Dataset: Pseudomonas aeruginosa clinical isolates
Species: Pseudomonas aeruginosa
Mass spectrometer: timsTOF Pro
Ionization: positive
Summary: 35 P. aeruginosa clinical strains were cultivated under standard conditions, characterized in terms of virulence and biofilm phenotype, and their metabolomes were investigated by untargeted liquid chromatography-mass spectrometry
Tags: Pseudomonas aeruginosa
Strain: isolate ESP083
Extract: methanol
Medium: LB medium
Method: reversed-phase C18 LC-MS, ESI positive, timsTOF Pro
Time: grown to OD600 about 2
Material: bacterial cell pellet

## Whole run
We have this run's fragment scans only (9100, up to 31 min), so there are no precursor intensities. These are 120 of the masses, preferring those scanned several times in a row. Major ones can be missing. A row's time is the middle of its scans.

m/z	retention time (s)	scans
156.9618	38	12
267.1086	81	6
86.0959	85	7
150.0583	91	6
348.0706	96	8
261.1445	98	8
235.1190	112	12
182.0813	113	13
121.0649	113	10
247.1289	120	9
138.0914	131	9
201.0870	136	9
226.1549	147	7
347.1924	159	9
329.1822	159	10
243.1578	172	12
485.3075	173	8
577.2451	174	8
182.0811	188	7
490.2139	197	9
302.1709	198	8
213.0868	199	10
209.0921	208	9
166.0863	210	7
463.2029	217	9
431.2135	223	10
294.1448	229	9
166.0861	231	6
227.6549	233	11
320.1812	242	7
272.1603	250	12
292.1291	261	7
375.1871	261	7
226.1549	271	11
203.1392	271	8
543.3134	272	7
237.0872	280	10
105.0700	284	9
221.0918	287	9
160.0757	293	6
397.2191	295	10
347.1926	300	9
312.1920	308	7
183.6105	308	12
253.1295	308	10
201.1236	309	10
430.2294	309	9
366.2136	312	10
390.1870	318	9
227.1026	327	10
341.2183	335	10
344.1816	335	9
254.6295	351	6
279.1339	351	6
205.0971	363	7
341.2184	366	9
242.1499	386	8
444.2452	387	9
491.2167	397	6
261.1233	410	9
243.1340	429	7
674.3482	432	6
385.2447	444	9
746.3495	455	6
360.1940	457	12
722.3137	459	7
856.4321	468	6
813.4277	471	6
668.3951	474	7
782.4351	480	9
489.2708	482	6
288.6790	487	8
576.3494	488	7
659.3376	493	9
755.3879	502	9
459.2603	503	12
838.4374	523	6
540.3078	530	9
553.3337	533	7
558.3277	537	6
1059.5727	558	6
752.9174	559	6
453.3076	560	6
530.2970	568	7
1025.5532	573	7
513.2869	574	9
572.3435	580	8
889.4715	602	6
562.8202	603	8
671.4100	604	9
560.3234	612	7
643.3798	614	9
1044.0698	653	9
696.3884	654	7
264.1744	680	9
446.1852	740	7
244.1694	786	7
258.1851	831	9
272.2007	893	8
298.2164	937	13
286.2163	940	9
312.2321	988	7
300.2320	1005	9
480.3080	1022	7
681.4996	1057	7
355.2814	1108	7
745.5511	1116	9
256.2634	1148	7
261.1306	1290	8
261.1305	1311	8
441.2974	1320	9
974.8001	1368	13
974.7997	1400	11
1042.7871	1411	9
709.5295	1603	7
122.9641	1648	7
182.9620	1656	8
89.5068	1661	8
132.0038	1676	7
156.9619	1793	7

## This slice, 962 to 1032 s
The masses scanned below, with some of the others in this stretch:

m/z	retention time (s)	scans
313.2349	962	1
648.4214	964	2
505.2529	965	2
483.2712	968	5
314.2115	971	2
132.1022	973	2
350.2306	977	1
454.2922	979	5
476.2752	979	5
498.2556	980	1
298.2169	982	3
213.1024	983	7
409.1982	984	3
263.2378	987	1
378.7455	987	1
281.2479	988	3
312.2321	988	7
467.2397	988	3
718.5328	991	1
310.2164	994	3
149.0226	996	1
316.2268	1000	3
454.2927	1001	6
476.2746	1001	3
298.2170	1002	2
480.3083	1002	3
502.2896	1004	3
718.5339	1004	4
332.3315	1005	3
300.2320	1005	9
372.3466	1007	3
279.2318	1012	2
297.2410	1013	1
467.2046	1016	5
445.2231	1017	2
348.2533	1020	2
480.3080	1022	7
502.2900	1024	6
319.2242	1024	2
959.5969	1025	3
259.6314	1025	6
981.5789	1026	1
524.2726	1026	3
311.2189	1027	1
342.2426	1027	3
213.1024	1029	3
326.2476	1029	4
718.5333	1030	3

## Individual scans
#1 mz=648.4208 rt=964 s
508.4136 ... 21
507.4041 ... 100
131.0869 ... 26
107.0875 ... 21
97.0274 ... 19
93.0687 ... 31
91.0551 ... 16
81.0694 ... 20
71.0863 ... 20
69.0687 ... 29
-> Low-mass fragments fit 81.0694 C6H9+.

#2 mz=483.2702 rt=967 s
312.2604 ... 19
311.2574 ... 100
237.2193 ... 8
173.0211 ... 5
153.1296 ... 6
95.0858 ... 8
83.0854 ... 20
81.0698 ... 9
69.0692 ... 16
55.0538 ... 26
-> Likely formula C22H43O9P ([M+H]+, ion C22H44O9P+). (p = 0.92). Class: Glycerophospholipids.
Assigned peaks: m/z 311.2574 C19H35O3+; m/z 173.0211 C3H10O6P+; m/z 95.0858 C7H11+; m/z 83.0854 C6H11+; m/z 81.0698 C6H9+; m/z 69.0692 C5H9+; m/z 55.0538 C4H7+

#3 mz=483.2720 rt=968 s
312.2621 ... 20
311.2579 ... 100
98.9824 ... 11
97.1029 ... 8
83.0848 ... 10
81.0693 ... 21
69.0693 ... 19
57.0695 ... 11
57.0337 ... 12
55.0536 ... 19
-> Likely formula C22H43O9P ([M+H]+, ion C22H44O9P+). (p = 0.93). Class: Glycerophospholipids.
Assigned peaks: m/z 311.2579 C19H35O3+; m/z 83.0848 C6H11+; m/z 81.0693 C6H9+; m/z 69.0693 C5H9+; m/z 57.0695 C4H9+; m/z 57.0337 C3H5O+; m/z 55.0536 C4H7+

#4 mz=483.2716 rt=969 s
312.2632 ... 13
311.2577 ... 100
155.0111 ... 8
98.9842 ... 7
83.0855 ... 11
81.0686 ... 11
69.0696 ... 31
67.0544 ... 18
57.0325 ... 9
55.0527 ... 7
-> Likely formula C22H43O9P ([M+H]+, ion C22H44O9P+). (p = 0.92). Class: Glycerophospholipids.
Assigned peaks: m/z 311.2577 C19H35O3+; m/z 155.0111 C3H8O5P+; m/z 98.9842 H4O4P+; m/z 83.0855 C6H11+; m/z 69.0696 C5H9+; m/z 67.0544 C5H7+; m/z 57.0325 C3H5O+

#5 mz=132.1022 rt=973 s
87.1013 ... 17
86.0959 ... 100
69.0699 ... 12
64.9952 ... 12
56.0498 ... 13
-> Likely formula C6H13NO2 ([M+H]+, ion C6H14NO2+). (p = 0.90).
Assigned peaks: m/z 86.0959 C5H12N+ (loss of CH2O2); m/z 69.0699 C5H9+ (loss of CH5NO2); m/z 56.0498 C3H6N+ (loss of C3H8O2)

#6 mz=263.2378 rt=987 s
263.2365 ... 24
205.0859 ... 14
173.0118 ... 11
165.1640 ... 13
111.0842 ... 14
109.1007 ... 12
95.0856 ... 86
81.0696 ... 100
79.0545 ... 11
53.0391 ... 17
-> Ion formula probably C18H31O+. This scan alone may not settle the call. (p = 0.72).
Assigned peaks: m/z 263.2365 C18H31O+ precursor; m/z 165.1640 C12H21+ (loss of C6H10O); m/z 109.1007 C8H13+; m/z 95.0856 C7H11+; m/z 81.0696 C6H9+; m/z 79.0545 C6H7+; m/z 53.0391 C4H5+

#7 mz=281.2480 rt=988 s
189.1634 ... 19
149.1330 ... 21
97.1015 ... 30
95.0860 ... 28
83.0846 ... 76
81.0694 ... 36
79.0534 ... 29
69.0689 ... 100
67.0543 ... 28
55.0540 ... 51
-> The ion is C18H33O2+. (p = 1.00).
Assigned peaks: m/z 149.1330 C11H17+; m/z 97.1015 C7H13+; m/z 95.0860 C7H11+; m/z 83.0846 C6H11+; m/z 81.0694 C6H9+; m/z 79.0534 C6H7+; m/z 69.0689 C5H9+; m/z 67.0543 C5H7+; m/z 55.0540 C4H7+

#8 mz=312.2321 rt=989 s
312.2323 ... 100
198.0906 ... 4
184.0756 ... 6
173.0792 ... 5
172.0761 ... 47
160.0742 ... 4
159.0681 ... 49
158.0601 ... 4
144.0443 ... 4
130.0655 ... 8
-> Likely formula C21H29NO ([M+H]+, ion C21H30NO+). (p = 0.93).
Chance of each structure for C21H29NO [M+H]+: 8% 2-(3'-(2'-hexylcyclopropyl)propyl)-4-hydroxyquinoline, CCCCCCC1CC1CCCc1cc(=O)c2ccccc2[nH]1; 7% CCCCCCCCCC=CCc1cc(=O)c2ccccc2[nH]1 (in silico); 85% other
Assigned peaks: m/z 312.2323 C21H30NO+ precursor; m/z 198.0906 C13H12NO+; m/z 184.0756 C12H10NO+; m/z 172.0761 C11H10NO+; m/z 159.0681 C10H9NO+•; m/z 158.0601 C10H8NO+; m/z 144.0443 C9H6NO+; m/z 130.0655 C9H8N+

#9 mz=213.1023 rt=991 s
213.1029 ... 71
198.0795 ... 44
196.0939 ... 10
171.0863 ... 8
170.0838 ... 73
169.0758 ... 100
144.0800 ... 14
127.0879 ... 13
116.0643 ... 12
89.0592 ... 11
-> Putatively Harmine (C13H12N2O, [M+H]+): COc1ccc2c(c1)[nH]c1c(C)nccc12.
Assigned peaks: m/z 213.1029 C13H13N2O+ precursor; m/z 198.0795 C12H10N2O+•; m/z 170.0838 C11H10N2+•; m/z 169.0758 C11H9N2+ (loss of C2H4O); m/z 144.0800 C10H10N+ (loss of C3H3NO)

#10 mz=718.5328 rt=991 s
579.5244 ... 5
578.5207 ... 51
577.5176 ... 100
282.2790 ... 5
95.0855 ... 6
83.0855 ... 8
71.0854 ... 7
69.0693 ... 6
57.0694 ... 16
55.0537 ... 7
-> Low-mass fragments fit 95.0855 C7H11+, 83.0855 C6H11+, 71.0854 C5H11+, 57.0694 C4H9+, 55.0537 C4H7+.

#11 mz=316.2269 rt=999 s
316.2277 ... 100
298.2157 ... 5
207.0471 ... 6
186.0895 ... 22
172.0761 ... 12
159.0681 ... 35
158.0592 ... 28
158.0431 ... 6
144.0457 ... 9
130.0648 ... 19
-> The ion is C20H30NO2+. This ion alone may not settle the call. (p = 0.94).
Assigned peaks: m/z 316.2277 C20H30NO2+ precursor; m/z 298.2157 C20H28NO+ (loss of H2O); m/z 172.0761 C11H10NO+; m/z 159.0681 C10H9NO+•; m/z 158.0592 C10H8NO+; m/z 130.0648 C9H8N+

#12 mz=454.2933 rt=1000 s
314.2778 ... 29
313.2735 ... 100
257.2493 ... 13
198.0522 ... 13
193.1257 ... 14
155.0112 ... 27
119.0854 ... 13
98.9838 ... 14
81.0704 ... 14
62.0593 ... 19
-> LPE 16:0, C21H44NO7P, [M+H]+; lysophosphatidylethanolamine by its class-specific fragments.
Assigned peaks: m/z 313.2735 C19H37O3+; m/z 198.0522 C5H13NO5P+; m/z 155.0112 C3H8O5P+; m/z 119.0854 C9H11+; m/z 98.9838 H4O4P+; m/z 81.0704 C6H9+; m/z 62.0593 C2H8NO+

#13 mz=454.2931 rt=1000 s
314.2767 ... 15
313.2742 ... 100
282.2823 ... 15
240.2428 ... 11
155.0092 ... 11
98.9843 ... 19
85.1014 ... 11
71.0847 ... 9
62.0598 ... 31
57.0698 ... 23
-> [M+H]+ of LPE 16:0, C21H44NO7P (rule-based lipid annotation).
Assigned peaks: m/z 313.2742 C19H37O3+; m/z 98.9843 H4O4P+; m/z 85.1014 C6H13+; m/z 71.0847 C5H11+; m/z 62.0598 C2H8NO+; m/z 57.0698 C4H9+

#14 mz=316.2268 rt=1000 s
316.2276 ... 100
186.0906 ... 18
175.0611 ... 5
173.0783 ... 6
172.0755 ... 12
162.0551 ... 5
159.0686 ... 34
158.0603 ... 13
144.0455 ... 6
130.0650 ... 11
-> Likely formula C20H29NO2 ([M+H]+, ion C20H30NO2+). (p = 0.96). Class: Quinolines and derivatives.
Chance of each structure for C20H29NO2 [M+H]+: 46% 1-hydroxy-2-undecylquinolin-4-one, CCCCCCCCCCCc1cc(=O)c2ccccc2n1O; 54% other
Assigned peaks: m/z 316.2276 C20H30NO2+ precursor; m/z 186.0906 C12H12NO+; m/z 172.0755 C11H10NO+; m/z 162.0551 C9H8NO2+; m/z 159.0686 C10H9NO+•; m/z 158.0603 C10H8NO+; m/z 130.0650 C9H8N+

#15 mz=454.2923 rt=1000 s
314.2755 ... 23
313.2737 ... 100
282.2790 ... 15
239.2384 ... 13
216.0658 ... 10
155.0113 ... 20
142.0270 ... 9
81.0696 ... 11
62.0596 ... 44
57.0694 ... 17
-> LPE 16:0, C21H44NO7P, [M+H]+; lysophosphatidylethanolamine by its class-specific fragments.
Assigned peaks: m/z 313.2737 C19H37O3+; m/z 282.2790 C18H36NO+; m/z 155.0113 C3H8O5P+; m/z 142.0270 C2H9NO4P+; m/z 81.0696 C6H9+; m/z 62.0596 C2H8NO+; m/z 57.0694 C4H9+

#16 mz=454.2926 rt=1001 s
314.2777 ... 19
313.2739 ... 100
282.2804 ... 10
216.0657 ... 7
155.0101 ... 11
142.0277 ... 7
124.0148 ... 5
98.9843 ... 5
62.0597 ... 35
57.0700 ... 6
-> LPE 16:0, C21H44NO7P, [M+H]+; lysophosphatidylethanolamine by its class-specific fragments.
Assigned peaks: m/z 313.2739 C19H37O3+; m/z 155.0101 C3H8O5P+; m/z 124.0148 C2H7NO3P+; m/z 98.9843 H4O4P+; m/z 62.0597 C2H8NO+; m/z 57.0700 C4H9+

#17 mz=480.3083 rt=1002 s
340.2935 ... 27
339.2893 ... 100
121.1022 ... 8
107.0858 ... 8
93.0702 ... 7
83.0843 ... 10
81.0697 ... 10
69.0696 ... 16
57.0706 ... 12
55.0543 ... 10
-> Fragments are those of a lysophosphatidylethanolamine. Mass fits LPE 18:1, C23H46NO7P, as [M+H]+.
Assigned peaks: m/z 339.2893 C21H39O3+; m/z 107.0858 C8H11+; m/z 93.0702 C7H9+; m/z 81.0697 C6H9+; m/z 69.0696 C5H9+; m/z 57.0706 C4H9+; m/z 55.0543 C4H7+

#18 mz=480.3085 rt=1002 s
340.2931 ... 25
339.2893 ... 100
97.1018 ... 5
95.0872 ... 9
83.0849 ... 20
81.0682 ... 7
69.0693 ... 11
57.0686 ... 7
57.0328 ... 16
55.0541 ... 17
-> LPE 18:1, C23H46NO7P, [M+H]+; lysophosphatidylethanolamine by its class-specific fragments. The chain is known only by its carbons and double bonds.
Assigned peaks: m/z 339.2893 C21H39O3+; m/z 97.1018 C7H13+; m/z 83.0849 C6H11+; m/z 69.0693 C5H9+; m/z 57.0328 C3H5O+; m/z 55.0541 C4H7+

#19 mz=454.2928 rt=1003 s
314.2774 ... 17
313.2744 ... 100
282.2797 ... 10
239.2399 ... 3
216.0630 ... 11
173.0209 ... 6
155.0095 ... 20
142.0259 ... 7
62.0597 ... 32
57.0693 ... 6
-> LPE 16:0, C21H44NO7P, [M+H]+; lysophosphatidylethanolamine by its class-specific fragments. The spectrum gives chain length, not branching or attachment site.
Assigned peaks: m/z 313.2744 C19H37O3+; m/z 282.2797 C18H36NO+; m/z 216.0630 C5H15NO6P+; m/z 173.0209 C3H10O6P+; m/z 155.0095 C3H8O5P+; m/z 142.0259 C2H9NO4P+; m/z 62.0597 C2H8NO+; m/z 57.0693 C4H9+

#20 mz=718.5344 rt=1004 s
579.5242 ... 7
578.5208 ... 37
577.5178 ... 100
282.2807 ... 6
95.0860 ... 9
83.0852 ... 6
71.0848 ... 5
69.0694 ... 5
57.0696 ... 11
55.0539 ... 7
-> Fragments are those of a phosphatidylethanolamine. Mass fits PE 34:1, C39H76NO8P, as [M+H]+.
Assigned peaks: m/z 577.5178 C37H69O4+; m/z 95.0860 C7H11+; m/z 83.0852 C6H11+; m/z 71.0848 C5H11+; m/z 69.0694 C5H9+; m/z 57.0696 C4H9+; m/z 55.0539 C4H7+

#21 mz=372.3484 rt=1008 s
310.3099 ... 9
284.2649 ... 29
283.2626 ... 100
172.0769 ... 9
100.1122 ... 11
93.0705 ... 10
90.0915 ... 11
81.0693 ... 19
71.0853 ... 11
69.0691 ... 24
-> Low-mass fragments fit 100.1122 C6H14N+, 90.0915 C4H12NO+, 71.0853 C5H11+. Tentative formulas, best first: C22H46NO3+, score 0.26.

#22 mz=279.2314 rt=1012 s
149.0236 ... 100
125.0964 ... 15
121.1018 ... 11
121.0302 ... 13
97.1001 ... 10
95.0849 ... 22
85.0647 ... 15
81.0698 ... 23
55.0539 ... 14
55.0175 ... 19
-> The ion is C18H31O2+.

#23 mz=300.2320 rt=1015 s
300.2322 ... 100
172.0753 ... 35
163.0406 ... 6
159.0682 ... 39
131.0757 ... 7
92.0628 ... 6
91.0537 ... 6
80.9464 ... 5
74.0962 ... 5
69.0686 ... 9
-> Likely formula C20H29NO ([M+H]+, ion C20H30NO+). (p = 0.92). Class: Quinolines and derivatives.
Assigned peaks: m/z 300.2322 C20H30NO+ precursor; m/z 172.0753 C11H10NO+; m/z 159.0682 C10H9NO+•; m/z 92.0628 C7H8+•; m/z 91.0537 C7H7+; m/z 74.0962 C4H12N+

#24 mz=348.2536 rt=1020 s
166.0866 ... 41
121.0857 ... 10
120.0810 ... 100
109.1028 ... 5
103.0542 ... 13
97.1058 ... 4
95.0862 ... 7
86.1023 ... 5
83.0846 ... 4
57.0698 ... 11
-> N-Dodecanoylphenylalanine, C21H33NO3, [M+H]+, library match (level 2). SMILES CCCCCCCCCCCC(=O)NC(Cc1ccccc1)C(=O)O Chain, branch and double-bond positions are not determined.
Assigned peaks: m/z 166.0866 C9H12NO2+; m/z 120.0810 C8H10N+; m/z 103.0542 C8H7+; m/z 95.0862 C7H11+; m/z 83.0846 C6H11+; m/z 57.0698 C4H9+

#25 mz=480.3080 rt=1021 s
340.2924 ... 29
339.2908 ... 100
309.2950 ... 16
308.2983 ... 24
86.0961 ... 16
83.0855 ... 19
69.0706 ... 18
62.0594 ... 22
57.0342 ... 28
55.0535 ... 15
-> [M+H]+ of LPE 18:1, C23H46NO7P (rule-based lipid annotation).
Assigned peaks: m/z 83.0855 C6H11+; m/z 69.0706 C5H9+; m/z 62.0594 C2H8NO+; m/z 57.0342 C3H5O+; m/z 55.0535 C4H7+

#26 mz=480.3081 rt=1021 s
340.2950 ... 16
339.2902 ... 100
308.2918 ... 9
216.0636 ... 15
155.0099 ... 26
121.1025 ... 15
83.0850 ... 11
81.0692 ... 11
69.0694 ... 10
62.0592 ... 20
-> Fragments are those of a lysophosphatidylethanolamine. Mass fits LPE 18:1, C23H46NO7P, as [M+H]+.
Assigned peaks: m/z 339.2902 C21H39O3+; m/z 216.0636 C5H15NO6P+; m/z 155.0099 C3H8O5P+; m/z 83.0850 C6H11+; m/z 81.0692 C6H9+; m/z 69.0694 C5H9+; m/z 62.0592 C2H8NO+

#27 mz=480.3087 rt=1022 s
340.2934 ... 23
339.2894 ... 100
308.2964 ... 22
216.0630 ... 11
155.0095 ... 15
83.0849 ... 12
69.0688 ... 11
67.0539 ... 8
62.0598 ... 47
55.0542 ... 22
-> lysophosphatidylethanolamine; LPE 18:1; C23H46NO7P; [M+H]+.
Assigned peaks: m/z 339.2894 C21H39O3+; m/z 216.0630 C5H15NO6P+; m/z 155.0095 C3H8O5P+; m/z 83.0849 C6H11+; m/z 67.0539 C5H7+; m/z 62.0598 C2H8NO+; m/z 55.0542 C4H7+

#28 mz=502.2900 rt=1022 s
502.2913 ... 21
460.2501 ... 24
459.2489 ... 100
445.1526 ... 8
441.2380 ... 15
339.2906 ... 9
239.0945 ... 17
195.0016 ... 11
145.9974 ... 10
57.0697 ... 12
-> Comes out with scan 25, and the two masses fit one molecule, C23H46NO7P, as [M+H]+ there and [M+Na]+ here. So this ion is probably C23H46NNaO7P+.
Assigned peaks: m/z 502.2913 C23H46NNaO7P+ precursor; m/z 459.2489 C21H41NaO7P+ (loss of C2H5N); m/z 441.2380 C21H39NaO6P+ (loss of C2H7NO); m/z 339.2906 C21H39O3+; m/z 145.9974 C2H6NNaO3P+; m/z 57.0697 C4H9+

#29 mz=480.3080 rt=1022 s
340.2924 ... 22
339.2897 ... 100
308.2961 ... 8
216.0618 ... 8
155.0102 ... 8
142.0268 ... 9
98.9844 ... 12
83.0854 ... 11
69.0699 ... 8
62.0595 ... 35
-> Fragments are those of a lysophosphatidylethanolamine. Mass fits LPE 18:1, C23H46NO7P, as [M+H]+.
Assigned peaks: m/z 339.2897 C21H39O3+; m/z 155.0102 C3H8O5P+; m/z 142.0268 C2H9NO4P+; m/z 98.9844 H4O4P+; m/z 83.0854 C6H11+; m/z 69.0699 C5H9+; m/z 62.0595 C2H8NO+

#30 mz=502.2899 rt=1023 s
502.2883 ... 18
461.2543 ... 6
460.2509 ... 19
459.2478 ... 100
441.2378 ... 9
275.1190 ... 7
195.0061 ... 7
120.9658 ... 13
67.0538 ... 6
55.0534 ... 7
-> Appears at about the same time as scan 25, and together they fit one molecule, C23H46NO7P, as [M+H]+ there and [M+Na]+ here. The ion is then C23H46NNaO7P+.
Assigned peaks: m/z 502.2883 C23H46NNaO7P+ precursor; m/z 459.2478 C21H41NaO7P+ (loss of C2H5N); m/z 441.2378 C21H39NaO6P+ (loss of C2H7NO); m/z 67.0538 C5H7+; m/z 55.0534 C4H7+

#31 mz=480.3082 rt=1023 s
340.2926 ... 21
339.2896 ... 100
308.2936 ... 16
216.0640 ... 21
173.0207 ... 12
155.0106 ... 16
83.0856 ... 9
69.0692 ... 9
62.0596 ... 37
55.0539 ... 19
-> LPE 18:1, C23H46NO7P, [M+H]+; lysophosphatidylethanolamine by its class-specific fragments.
Assigned peaks: m/z 339.2896 C21H39O3+; m/z 216.0640 C5H15NO6P+; m/z 173.0207 C3H10O6P+; m/z 155.0106 C3H8O5P+; m/z 83.0856 C6H11+; m/z 69.0692 C5H9+; m/z 62.0596 C2H8NO+; m/z 55.0539 C4H7+

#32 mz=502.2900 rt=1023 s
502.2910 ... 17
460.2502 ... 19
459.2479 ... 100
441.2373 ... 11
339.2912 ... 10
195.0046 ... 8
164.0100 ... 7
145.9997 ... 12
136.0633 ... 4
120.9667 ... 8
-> Appears at about the same time as scan 25, and the two masses fit one molecule, C23H46NO7P, as [M+H]+ there and [M+Na]+ here. The ion is then C23H46NNaO7P+.
Assigned peaks: m/z 502.2910 C23H46NNaO7P+ precursor; m/z 459.2479 C21H41NaO7P+ (loss of C2H5N); m/z 441.2373 C21H39NaO6P+ (loss of C2H7NO); m/z 145.9997 C4H5NO3P+

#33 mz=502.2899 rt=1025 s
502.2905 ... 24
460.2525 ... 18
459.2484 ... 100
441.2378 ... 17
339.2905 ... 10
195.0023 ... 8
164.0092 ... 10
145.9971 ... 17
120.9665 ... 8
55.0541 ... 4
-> Appears at about the same time as scan 25, and the two masses fit one molecule, C23H46NO7P, as [M+H]+ there and [M+Na]+ here. That would make the ion C23H46NNaO7P+.
Assigned peaks: m/z 502.2905 C23H46NNaO7P+ precursor; m/z 459.2484 C21H41NaO7P+ (loss of C2H5N); m/z 441.2378 C21H39NaO6P+ (loss of C2H7NO); m/z 339.2905 C21H39O3+; m/z 195.0023 C3H9NaO6P+; m/z 164.0092 C2H8NNaO4P+; m/z 145.9971 C2H6NNaO3P+

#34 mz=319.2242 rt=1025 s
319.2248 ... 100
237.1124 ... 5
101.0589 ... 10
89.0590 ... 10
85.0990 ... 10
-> The ion is C18H32NaO3+. This ion alone may not settle the call. (p = 0.98).
Assigned peaks: m/z 319.2248 C18H32NaO3+ precursor; m/z 101.0589 C5H9O2+

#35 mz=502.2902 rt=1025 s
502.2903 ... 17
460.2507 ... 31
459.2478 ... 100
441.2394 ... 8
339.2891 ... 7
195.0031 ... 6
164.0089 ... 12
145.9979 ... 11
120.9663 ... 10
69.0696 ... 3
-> Comes out with scan 25, and together they fit one molecule, C23H46NO7P, as [M+H]+ there and [M+Na]+ here. The ion is then C23H46NNaO7P+.
Assigned peaks: m/z 502.2903 C23H46NNaO7P+ precursor; m/z 459.2478 C21H41NaO7P+ (loss of C2H5N); m/z 441.2394 C21H39NaO6P+ (loss of C2H7NO); m/z 339.2891 C21H39O3+; m/z 195.0031 C3H9NaO6P+; m/z 164.0089 C2H8NNaO4P+; m/z 145.9979 C2H6NNaO3P+

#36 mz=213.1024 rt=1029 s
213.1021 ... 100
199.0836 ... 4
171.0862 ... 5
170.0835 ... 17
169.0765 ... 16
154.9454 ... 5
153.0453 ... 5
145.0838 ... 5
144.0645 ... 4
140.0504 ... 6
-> Likely formula C13H12N2O ([M+H]+, ion C13H13N2O+). (p = 0.93).
Chance of each structure for C13H12N2O [M+H]+: 39% Harmine, COc1ccc2c(c1)[nH]c1c(C)nccc12; 14% 6-Methoxyharman, COc1ccc2[nH]c3c(C)nccc3c2c1; 4% 7-methoxy-1-methyl-2H-pyrido[3,4-b]indole, COc1ccc2c3cc[nH]c(C)c-3nc2c1; 43% other
Assigned peaks: m/z 213.1021 C13H13N2O+ precursor; m/z 170.0835 C11H10N2+•; m/z 169.0765 C11H9N2+ (loss of C2H4O); m/z 140.0504 C10H6N+ (loss of C3H7NO)

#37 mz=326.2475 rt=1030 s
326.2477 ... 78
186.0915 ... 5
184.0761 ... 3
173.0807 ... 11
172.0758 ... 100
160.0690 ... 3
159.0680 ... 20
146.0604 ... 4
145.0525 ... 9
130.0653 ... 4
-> Likely formula C22H31NO ([M+H]+, ion C22H32NO+). (p = 0.95). Class: Quinolines and derivatives.
Assigned peaks: m/z 326.2477 C22H32NO+ precursor; m/z 186.0915 C12H12NO+; m/z 172.0758 C11H10NO+; m/z 159.0680 C10H9NO+•; m/z 146.0604 C9H8NO+

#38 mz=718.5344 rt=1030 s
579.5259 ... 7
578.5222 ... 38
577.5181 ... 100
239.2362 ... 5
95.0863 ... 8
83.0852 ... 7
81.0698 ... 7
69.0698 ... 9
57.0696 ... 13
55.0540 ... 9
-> [M+H]+ of PE 34:1, C39H76NO8P (rule-based lipid annotation). Sum composition; the individual chains are not resolved.
Assigned peaks: m/z 577.5181 C37H69O4+; m/z 239.2362 C16H31O+; m/z 95.0863 C7H11+; m/z 83.0852 C6H11+; m/z 81.0698 C6H9+; m/z 69.0698 C5H9+; m/z 57.0696 C4H9+; m/z 55.0540 C4H7+

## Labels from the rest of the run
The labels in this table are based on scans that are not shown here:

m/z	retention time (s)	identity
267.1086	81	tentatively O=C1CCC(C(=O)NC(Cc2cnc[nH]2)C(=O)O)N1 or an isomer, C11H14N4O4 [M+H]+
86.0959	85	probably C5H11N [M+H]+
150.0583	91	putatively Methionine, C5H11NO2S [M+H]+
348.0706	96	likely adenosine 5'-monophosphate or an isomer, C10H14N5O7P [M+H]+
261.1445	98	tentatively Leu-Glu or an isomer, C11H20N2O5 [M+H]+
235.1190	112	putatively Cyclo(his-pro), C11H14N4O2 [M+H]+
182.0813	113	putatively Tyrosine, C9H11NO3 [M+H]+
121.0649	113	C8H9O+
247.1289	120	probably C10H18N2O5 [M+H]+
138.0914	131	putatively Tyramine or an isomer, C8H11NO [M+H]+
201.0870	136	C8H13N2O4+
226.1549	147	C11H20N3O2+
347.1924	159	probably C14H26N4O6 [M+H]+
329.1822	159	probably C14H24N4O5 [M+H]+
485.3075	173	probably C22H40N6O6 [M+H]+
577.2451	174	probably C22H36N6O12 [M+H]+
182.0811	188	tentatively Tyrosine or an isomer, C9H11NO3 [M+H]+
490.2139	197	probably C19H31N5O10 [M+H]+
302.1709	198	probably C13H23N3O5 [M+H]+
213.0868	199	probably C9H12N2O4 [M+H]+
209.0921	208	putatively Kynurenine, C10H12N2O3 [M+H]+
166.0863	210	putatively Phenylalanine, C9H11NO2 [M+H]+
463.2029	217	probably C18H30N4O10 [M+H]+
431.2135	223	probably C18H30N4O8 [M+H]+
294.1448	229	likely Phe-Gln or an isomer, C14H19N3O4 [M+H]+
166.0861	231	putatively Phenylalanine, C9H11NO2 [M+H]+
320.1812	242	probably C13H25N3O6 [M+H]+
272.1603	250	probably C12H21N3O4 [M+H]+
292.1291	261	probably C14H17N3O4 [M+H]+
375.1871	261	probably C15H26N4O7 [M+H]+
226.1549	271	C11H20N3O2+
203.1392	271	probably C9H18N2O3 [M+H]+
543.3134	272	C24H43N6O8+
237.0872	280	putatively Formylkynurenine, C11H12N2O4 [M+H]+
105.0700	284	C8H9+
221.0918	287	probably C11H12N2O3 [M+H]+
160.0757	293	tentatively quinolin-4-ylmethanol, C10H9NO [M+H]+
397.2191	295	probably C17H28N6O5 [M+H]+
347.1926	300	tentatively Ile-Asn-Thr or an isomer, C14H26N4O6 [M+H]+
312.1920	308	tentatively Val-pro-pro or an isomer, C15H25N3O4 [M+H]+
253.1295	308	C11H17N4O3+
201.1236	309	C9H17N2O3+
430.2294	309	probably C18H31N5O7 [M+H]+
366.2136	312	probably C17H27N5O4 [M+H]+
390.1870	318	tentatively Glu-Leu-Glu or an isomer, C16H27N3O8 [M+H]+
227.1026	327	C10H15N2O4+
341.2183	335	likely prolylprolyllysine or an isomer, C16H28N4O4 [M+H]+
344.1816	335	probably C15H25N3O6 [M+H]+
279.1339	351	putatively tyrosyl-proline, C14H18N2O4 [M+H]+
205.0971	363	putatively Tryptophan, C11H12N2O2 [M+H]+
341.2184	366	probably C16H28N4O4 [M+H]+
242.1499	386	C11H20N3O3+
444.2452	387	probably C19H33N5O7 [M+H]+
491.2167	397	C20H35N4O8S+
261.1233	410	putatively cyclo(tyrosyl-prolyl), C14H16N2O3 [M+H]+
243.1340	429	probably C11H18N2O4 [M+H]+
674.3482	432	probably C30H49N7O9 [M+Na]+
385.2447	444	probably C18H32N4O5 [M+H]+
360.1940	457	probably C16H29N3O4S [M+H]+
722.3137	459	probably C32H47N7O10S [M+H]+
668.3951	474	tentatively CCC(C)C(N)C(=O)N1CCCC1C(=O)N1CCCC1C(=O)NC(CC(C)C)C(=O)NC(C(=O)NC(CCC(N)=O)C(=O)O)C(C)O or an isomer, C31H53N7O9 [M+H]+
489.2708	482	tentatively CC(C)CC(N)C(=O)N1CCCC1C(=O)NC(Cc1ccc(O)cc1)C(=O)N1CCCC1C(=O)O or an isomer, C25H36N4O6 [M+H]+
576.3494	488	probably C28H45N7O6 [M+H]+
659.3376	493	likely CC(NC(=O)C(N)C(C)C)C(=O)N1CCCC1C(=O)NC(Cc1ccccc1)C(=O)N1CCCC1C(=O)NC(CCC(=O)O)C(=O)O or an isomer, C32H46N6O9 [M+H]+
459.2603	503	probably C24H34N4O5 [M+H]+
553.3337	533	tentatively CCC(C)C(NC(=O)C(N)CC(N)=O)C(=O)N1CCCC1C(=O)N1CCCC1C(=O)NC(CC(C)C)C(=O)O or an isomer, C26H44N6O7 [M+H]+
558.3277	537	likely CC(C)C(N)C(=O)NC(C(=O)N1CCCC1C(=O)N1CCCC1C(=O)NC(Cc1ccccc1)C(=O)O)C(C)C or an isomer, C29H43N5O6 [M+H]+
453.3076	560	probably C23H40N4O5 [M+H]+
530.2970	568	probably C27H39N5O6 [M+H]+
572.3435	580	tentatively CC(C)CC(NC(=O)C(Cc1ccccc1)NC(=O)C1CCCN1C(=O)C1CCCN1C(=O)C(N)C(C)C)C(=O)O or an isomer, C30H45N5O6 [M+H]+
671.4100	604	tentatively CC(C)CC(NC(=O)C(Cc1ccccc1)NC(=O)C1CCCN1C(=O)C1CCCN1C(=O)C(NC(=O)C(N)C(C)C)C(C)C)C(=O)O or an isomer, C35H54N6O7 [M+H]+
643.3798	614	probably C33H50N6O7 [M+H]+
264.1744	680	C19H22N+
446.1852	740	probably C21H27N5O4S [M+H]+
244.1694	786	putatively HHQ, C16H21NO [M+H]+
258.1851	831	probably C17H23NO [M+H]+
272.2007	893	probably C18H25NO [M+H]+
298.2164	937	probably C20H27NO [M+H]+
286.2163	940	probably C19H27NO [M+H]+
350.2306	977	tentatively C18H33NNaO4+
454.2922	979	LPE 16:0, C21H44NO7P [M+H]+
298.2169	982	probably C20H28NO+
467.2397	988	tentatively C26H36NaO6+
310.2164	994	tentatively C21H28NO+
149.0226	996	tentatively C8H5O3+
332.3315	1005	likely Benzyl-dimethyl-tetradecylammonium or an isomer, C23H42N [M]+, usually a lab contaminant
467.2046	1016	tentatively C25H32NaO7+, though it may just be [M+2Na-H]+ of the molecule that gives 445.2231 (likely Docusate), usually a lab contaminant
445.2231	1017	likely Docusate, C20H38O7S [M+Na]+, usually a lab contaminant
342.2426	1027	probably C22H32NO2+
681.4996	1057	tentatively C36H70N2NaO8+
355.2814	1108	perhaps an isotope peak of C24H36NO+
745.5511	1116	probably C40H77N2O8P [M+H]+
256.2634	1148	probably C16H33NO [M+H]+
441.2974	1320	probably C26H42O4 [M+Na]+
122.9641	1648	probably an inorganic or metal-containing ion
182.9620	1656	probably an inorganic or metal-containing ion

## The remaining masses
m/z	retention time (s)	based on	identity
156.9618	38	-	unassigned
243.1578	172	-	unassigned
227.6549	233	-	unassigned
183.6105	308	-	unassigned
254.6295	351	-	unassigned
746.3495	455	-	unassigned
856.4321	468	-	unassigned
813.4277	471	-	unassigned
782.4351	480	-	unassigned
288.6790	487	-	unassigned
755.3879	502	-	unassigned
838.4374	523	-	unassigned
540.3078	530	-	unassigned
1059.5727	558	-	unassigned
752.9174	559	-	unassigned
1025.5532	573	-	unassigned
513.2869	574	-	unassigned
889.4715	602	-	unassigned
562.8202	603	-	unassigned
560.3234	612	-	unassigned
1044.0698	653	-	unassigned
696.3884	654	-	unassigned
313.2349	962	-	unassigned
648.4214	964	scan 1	unassigned
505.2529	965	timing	probably [M+Na]+ of the molecule that gives 483.2712 (C22H43O9P)
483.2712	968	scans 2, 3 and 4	probably C22H43O9P [M+H]+
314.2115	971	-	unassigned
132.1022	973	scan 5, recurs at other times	probably C6H13NO2 [M+H]+ (perhaps background, or a peak's tail)
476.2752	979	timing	probably [M+Na]+ of the molecule that gives 454.2922 (LPE 16:0)
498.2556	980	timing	probably [M+2Na-H]+ of the molecule that gives 454.2922 (LPE 16:0)
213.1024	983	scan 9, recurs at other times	putatively Harmine, C13H12N2O [M+H]+ (perhaps background, or a peak's tail)
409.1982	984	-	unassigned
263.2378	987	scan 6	tentatively C18H31O+
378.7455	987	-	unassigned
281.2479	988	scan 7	C18H33O2+
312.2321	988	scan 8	probably C21H29NO [M+H]+
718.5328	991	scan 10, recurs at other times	unassigned (perhaps background, or a peak's tail)
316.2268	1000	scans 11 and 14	probably C20H29NO2 [M+H]+
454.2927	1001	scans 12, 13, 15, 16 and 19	LPE 16:0, C21H44NO7P [M+H]+
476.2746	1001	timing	probably [M+Na]+ of the molecule that gives 454.2927 (LPE 16:0)
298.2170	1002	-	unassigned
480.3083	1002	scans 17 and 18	LPE 18:1, C23H46NO7P [M+H]+
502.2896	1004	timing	probably [M+Na]+ of the molecule that gives 480.3083 (LPE 18:1)
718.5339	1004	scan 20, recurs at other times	PE 34:1, C39H76NO8P [M+H]+ (perhaps background, or a peak's tail)
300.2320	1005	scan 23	probably C20H29NO [M+H]+
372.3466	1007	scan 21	unassigned
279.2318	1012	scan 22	probably C18H31O2+
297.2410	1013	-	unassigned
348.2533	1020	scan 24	putatively N-Dodecanoylphenylalanine or an isomer, C21H33NO3 [M+H]+
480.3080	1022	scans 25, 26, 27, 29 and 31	LPE 18:1, C23H46NO7P [M+H]+
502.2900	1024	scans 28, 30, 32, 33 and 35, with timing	probably [M+Na]+ of the molecule that gives 480.3080 (LPE 18:1)
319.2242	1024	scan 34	probably C18H32NaO3+
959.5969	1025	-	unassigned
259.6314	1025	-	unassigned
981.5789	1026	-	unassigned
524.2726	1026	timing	probably [M+2Na-H]+ of the molecule that gives 480.3080 (LPE 18:1)
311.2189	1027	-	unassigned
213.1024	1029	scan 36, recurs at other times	probably C13H12N2O [M+H]+ (perhaps background, or a peak's tail)
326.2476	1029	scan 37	probably C22H31NO [M+H]+
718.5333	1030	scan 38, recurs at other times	PE 34:1, C39H76NO8P [M+H]+ (perhaps background, or a peak's tail)
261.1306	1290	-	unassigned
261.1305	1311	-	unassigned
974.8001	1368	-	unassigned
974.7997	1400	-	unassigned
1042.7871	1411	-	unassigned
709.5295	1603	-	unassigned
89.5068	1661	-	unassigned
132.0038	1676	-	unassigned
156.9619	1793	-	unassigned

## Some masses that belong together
- At 968 s, 2 masses probably come from one molecule, C22H43O9P: 483.2712 [M+H]+ and 505.2529 [M+Na]+.
- At 979 s, 3 masses probably come from one molecule, LPE 16:0 (C21H44NO7P): 454.2922 [M+H]+, 476.2752 [M+Na]+ and 498.2556 [M+2Na-H]+.
- At 1001 s, 2 masses probably come from one molecule, LPE 16:0 (C21H44NO7P): 454.2927 [M+H]+ and 476.2746 [M+Na]+.
- At 1002 s, 2 masses probably come from one molecule, LPE 18:1 (C23H46NO7P): 480.3083 [M+H]+ and 502.2896 [M+Na]+.
- At 1022 s, 3 masses probably come from one molecule, LPE 18:1 (C23H46NO7P): 480.3080 [M+H]+, 502.2900 [M+Na]+ and 524.2726 [M+2Na-H]+.